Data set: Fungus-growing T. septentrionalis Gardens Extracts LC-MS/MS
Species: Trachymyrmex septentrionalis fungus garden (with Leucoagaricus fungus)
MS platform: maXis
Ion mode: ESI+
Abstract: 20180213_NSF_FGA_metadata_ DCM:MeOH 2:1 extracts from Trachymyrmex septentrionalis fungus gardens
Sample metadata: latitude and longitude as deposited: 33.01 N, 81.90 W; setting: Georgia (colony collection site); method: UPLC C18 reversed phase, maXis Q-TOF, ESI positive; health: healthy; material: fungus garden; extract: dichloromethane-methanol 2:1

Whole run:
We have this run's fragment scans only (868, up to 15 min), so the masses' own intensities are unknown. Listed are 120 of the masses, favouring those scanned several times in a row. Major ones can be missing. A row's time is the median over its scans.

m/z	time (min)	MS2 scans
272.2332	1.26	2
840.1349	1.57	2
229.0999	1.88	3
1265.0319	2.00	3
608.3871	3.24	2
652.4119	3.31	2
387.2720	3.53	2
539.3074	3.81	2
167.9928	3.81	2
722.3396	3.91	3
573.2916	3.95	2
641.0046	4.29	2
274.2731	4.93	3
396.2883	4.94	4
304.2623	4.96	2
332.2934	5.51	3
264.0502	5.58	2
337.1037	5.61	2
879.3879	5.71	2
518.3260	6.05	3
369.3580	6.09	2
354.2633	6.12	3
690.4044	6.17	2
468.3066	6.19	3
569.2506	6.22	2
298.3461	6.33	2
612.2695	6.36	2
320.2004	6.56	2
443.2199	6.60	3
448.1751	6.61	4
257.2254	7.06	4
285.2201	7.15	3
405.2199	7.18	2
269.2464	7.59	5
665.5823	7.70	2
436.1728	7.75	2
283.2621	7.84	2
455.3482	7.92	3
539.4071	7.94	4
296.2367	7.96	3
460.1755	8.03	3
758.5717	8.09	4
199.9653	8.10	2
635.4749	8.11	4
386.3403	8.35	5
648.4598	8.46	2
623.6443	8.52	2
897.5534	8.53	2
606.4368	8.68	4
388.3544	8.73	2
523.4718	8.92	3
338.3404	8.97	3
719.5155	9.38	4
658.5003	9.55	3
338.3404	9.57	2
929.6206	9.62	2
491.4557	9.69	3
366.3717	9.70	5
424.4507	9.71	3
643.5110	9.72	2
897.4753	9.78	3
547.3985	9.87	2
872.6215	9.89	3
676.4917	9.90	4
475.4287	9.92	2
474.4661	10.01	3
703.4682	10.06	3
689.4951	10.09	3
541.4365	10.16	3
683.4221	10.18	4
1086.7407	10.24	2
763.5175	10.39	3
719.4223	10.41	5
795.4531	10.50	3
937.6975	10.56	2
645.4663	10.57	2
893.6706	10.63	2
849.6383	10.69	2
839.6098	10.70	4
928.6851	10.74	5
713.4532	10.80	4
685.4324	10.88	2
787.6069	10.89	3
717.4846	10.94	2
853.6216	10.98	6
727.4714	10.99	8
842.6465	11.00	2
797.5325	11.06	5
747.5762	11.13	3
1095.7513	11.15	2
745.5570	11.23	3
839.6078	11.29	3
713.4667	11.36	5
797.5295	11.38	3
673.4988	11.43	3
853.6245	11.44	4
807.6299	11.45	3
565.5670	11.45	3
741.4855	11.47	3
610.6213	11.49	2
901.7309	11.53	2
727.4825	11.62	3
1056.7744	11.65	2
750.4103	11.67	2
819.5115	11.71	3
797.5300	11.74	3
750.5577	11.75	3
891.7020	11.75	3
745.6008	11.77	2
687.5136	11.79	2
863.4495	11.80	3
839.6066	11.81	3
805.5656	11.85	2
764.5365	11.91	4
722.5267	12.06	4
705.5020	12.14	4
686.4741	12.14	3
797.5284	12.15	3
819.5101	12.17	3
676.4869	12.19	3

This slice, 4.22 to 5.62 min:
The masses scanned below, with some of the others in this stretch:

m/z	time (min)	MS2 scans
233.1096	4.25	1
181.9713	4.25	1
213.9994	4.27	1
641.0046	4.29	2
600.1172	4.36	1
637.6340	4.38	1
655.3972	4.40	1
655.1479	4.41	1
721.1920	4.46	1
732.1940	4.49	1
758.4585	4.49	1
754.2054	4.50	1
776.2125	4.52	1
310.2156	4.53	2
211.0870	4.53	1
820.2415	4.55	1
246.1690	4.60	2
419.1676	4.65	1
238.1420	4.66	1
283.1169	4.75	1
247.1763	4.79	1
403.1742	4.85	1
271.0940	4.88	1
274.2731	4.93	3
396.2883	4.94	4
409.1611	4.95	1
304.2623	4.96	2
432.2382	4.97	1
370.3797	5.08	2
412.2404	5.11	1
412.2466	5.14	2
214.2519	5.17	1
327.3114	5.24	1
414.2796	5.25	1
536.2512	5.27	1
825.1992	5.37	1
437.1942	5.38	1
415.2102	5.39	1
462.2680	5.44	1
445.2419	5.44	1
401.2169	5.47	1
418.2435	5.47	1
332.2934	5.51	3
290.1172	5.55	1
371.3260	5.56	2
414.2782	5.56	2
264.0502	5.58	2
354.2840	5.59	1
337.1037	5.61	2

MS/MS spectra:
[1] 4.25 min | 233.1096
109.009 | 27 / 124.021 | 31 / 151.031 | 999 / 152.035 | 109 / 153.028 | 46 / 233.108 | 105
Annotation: Likely formula C13H16N2S ([M+H]+, ion C13H17N2S+). Estimated probability 0.96.
Fragment ions: m/z 151.031 C7H7N2S+ (C6H10 lost)
Possible structures for C13H16N2S [M+H]+ (probability): 0.32 N-Cyclohexyl-1,3-benzothiazol-2-amine, c1ccc2sc(NC3CCCCC3)nc2c1; 0.68 none of these

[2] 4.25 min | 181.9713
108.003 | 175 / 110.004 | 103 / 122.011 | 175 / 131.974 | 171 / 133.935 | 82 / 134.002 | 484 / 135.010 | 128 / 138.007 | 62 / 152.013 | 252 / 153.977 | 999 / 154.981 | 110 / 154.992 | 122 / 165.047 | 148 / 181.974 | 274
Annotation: The ion is C7H4NOS2+. Possibly formed in the source. Much of the strong signal is not assigned to this ion.

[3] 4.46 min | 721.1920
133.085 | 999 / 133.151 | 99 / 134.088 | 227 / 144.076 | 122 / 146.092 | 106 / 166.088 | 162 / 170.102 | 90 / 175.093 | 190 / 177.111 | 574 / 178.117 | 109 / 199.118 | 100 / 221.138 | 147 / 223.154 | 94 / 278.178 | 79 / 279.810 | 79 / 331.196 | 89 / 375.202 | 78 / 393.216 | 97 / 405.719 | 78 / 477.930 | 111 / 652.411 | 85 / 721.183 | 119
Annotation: Small ions: 166.088 C9H12NO2+, 146.092 C5H12N3O2+, 144.076 C5H10N3O2+. No confident formula. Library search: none.

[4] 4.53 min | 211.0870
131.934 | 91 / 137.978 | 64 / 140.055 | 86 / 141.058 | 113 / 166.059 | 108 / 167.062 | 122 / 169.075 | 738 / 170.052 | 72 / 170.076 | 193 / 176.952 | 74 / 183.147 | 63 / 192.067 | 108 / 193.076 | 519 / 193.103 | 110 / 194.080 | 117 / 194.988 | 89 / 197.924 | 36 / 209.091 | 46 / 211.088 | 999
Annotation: Ranked ion formulas (unconfirmed): C13H11N2O+, score 0.93. The first would be C13H10N2O as [M+H]+. If C13H11N2O+: fragments: 193.076 C13H9N2+, 169.075 C11H9N2+. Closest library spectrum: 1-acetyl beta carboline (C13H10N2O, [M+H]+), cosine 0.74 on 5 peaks; too weak to name it.

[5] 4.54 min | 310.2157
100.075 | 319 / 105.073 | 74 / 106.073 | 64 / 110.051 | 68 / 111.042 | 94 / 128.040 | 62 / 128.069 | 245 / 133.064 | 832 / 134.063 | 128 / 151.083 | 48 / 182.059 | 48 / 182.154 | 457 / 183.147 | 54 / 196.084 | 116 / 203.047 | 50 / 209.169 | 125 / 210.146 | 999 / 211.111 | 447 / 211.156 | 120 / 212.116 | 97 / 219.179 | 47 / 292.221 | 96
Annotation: Ion formula probably C21H28NO+. Estimated probability 0.60.
Fragment ions: m/z 100.075 C5H10NO+; m/z 133.064 C9H9O+; m/z 182.059 C12H8NO+; m/z 182.154 C11H20NO+; m/z 211.111 C15H15O+ (C6H13N lost)

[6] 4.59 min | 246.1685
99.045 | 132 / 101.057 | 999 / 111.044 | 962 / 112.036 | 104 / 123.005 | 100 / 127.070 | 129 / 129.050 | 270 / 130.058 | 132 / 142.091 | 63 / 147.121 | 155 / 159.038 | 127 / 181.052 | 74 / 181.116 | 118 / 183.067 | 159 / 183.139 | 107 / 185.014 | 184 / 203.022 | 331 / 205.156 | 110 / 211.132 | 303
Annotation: Ion formula probably C12H24NO4+. This ion alone may not settle the call. Much of the strong signal is not assigned to this ion.

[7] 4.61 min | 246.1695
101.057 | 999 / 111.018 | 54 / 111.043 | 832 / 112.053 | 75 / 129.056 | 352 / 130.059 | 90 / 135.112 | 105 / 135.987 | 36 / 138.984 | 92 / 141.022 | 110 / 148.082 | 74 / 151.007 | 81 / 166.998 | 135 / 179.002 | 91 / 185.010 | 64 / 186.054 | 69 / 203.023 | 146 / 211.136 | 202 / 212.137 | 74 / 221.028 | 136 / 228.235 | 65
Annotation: Ion formula probably C12H24NO4+. Much of the strong signal is not assigned to this ion.

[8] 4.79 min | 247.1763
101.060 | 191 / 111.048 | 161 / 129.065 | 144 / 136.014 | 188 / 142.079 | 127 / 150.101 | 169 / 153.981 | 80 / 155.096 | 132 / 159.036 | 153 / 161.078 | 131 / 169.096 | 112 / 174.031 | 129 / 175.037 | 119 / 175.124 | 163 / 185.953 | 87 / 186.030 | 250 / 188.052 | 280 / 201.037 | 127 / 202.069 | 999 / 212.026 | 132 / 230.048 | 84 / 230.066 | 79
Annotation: Ion formula probably C13H24N2NaO+. This ion alone may not settle the call. Much of the strong signal is not assigned to this ion.

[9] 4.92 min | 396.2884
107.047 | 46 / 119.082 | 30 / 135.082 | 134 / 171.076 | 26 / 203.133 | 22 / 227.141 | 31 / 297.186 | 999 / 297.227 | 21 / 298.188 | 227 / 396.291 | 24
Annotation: Ion formula probably C26H38NO2+. Estimated probability 0.84.
Fragment ions: m/z 297.186 C20H25O2+ (C6H13N lost); m/z 396.291 C26H38NO2+ (precursor)

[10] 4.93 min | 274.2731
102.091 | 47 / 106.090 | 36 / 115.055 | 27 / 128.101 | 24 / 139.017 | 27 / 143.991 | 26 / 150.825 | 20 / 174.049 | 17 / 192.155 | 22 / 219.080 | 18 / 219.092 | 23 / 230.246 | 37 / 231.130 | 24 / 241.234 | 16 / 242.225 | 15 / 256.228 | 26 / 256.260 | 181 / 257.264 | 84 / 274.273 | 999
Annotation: Likely formula C16H35NO2 ([M+H]+, ion C16H36NO2+).

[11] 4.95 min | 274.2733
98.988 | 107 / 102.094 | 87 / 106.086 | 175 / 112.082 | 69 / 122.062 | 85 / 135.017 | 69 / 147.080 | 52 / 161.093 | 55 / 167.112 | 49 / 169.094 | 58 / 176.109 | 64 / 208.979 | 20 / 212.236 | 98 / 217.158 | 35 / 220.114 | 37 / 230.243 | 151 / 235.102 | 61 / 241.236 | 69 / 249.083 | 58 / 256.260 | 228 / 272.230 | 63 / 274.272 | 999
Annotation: The ion is C16H36NO2+.

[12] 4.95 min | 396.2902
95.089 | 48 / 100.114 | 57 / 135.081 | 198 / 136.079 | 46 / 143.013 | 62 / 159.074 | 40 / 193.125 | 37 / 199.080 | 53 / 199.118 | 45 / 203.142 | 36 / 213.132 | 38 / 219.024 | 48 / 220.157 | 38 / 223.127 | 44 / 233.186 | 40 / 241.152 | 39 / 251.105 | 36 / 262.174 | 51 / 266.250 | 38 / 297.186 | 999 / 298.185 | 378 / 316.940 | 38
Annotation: Ion formula probably C26H38NO2+. Estimated probability 0.84.
Fragment ions: m/z 135.081 C9H11O+; m/z 297.186 C20H25O2+ (C6H13N lost)

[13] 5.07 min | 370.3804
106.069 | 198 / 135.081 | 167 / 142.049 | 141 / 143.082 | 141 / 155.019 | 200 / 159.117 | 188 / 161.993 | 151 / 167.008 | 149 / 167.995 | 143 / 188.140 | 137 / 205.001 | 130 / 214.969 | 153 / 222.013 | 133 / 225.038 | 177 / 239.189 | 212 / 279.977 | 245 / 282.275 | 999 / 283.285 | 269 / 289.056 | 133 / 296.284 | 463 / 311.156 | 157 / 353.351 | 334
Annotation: Small ions: 159.117 C12H15+, 135.081 C9H11O+. No confident formula. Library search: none.

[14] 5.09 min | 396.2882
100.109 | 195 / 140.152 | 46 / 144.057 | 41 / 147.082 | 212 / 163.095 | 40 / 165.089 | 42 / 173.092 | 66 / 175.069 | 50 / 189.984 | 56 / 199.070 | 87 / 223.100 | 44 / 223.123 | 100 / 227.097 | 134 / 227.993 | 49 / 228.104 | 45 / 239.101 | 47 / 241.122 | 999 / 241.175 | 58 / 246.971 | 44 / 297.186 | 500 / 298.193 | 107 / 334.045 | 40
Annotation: Ion formula probably C26H38NO2+. Estimated probability 0.60.
Fragment ions: m/z 241.122 C16H17O2+; m/z 297.186 C20H25O2+ (C6H13N lost); m/z 298.193 C20H26O2+•

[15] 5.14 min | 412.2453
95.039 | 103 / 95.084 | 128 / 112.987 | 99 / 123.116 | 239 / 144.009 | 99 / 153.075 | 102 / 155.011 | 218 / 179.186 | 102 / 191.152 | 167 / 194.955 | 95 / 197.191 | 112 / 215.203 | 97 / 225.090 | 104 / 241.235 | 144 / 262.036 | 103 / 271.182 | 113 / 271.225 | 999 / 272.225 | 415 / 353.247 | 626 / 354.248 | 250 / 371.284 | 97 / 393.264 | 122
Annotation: LPE 13:0, C18H38NO7P, [M+H]+; lysophosphatidylethanolamine by its class-specific fragments.
Fragment ions: m/z 112.987 C4HO4+; m/z 123.116 C9H15+; m/z 155.011 C3H8O5P+; m/z 197.191 C13H25O+; m/z 271.225 C16H31O3+; m/z 353.247 C17H38O5P+ (CHNO2 lost)

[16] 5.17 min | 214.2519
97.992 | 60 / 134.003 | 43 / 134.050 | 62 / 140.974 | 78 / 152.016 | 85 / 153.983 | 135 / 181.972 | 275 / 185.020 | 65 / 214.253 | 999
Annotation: Ion formula probably C14H32N+.

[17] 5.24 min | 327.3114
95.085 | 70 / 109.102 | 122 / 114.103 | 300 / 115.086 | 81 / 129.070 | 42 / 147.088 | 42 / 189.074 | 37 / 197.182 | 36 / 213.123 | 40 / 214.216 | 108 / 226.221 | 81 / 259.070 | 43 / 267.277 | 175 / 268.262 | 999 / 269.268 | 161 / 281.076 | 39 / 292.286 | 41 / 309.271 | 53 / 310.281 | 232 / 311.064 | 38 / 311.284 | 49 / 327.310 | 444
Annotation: Small ions: 115.086 C5H11N2O+, 109.102 C8H13+. No confident formula. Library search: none.

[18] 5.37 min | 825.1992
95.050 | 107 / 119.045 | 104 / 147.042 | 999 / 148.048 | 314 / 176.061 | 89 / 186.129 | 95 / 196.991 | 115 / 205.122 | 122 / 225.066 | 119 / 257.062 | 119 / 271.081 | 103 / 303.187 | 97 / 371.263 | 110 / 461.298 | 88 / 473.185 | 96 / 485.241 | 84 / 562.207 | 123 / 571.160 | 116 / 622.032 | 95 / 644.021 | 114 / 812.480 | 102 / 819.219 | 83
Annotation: Ion formula probably C43H37O17+. This ion alone may not settle the call. Much of the strong signal is not assigned to this ion.

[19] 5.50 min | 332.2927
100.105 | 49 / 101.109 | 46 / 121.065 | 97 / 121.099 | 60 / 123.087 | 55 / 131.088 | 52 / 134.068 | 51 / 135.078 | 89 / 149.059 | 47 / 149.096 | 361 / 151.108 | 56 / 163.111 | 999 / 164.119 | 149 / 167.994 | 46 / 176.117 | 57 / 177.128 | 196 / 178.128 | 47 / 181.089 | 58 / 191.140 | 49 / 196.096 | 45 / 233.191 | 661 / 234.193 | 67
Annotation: The ion is C22H38NO+. Estimated probability 0.98.
Fragment ions: m/z 121.065 C8H9O+; m/z 149.096 C10H13O+; m/z 163.111 C11H15O+; m/z 164.119 C11H16O+•; m/z 177.128 C12H17O+; m/z 233.191 C16H25O+ (C6H13N lost)

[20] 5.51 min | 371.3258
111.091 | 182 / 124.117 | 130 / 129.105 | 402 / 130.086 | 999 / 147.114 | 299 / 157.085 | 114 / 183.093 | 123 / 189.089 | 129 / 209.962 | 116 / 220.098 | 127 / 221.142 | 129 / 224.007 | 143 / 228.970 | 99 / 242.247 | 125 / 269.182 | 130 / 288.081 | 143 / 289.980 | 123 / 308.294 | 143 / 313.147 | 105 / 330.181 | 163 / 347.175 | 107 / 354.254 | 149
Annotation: The ion is C21H43N2O3+.

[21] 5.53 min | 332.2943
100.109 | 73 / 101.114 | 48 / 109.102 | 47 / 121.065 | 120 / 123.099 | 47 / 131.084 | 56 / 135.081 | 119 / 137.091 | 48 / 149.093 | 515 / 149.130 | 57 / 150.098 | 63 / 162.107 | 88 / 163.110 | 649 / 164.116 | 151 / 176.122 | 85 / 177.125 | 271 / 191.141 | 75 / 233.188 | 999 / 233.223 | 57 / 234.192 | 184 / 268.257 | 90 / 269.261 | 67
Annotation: Ion formula probably C22H38NO+. A better scan would help confirm this.

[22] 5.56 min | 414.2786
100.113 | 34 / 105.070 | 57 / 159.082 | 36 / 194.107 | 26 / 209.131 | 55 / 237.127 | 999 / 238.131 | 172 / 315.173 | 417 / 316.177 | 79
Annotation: Small ions: 105.070 C8H9+. Ranked ion formulas (unconfirmed): C21H40N3O3S+, score 0.10. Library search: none.

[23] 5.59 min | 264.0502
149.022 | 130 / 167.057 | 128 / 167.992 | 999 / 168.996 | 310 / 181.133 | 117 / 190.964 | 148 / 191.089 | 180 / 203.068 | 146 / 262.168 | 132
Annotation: Likely formula C13H13NOS2 ([M+H]+, ion C13H14NOS2+). A better scan would help confirm this. Estimated probability 0.71.
Fragment ions: m/z 167.992 C7H6NS2+ (C6H8O lost)
Possible structures for C13H13NOS2 [M+H]+ (probability): 0.29 2-(1,3-benzothiazol-2-ylsulfanyl)cyclohexan-1-one, O=C1CCCCC1Sc1nc2ccccc2s1; 0.71 none of these

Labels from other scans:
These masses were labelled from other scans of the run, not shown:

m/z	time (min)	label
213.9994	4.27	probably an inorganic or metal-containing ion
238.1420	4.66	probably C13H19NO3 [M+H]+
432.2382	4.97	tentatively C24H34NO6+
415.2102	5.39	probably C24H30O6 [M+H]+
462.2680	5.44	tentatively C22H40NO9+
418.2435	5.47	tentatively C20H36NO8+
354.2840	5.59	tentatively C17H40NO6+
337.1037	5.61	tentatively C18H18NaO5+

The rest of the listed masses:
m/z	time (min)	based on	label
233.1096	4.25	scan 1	probably C13H16N2S [M+H]+
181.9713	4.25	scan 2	probably C7H4NOS2+ (the spectrum may be mixed)
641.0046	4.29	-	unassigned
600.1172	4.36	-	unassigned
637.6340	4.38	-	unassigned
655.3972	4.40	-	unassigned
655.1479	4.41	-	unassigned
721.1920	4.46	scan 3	unassigned
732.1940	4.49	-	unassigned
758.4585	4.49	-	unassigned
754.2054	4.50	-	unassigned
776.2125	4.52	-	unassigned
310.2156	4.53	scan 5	tentatively C21H28NO+
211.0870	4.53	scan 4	unassigned
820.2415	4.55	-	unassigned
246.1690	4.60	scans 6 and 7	tentatively C12H24NO4+ (the spectrum may be mixed)
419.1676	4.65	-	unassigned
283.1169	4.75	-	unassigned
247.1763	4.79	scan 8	tentatively C13H24N2NaO+ (the spectrum may be mixed)
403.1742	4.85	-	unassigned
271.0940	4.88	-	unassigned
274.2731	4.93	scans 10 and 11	probably C16H35NO2 [M+H]+
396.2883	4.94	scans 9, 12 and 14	tentatively C26H38NO2+
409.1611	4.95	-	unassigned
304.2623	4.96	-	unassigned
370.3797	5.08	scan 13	unassigned
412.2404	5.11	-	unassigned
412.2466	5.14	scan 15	LPE 13:0, C18H38NO7P [M+H]+
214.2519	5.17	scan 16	tentatively C14H32N+
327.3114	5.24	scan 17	unassigned
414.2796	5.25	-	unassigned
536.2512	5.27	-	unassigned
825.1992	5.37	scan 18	tentatively C43H37O17+ (the spectrum may be mixed)
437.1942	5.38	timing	probably [M+Na]+ of the molecule that gives 415.2102 (C24H30O6)
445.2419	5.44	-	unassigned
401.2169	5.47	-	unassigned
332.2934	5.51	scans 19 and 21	C22H38NO+
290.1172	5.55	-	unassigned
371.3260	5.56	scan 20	probably C21H43N2O3+
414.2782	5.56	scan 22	unassigned
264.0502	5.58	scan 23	probably C13H13NOS2 [M+H]+

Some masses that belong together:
- At 5.39 min, 2 masses probably come from one molecule, C24H30O6: 415.2102 [M+H]+ and 437.1942 [M+Na]+.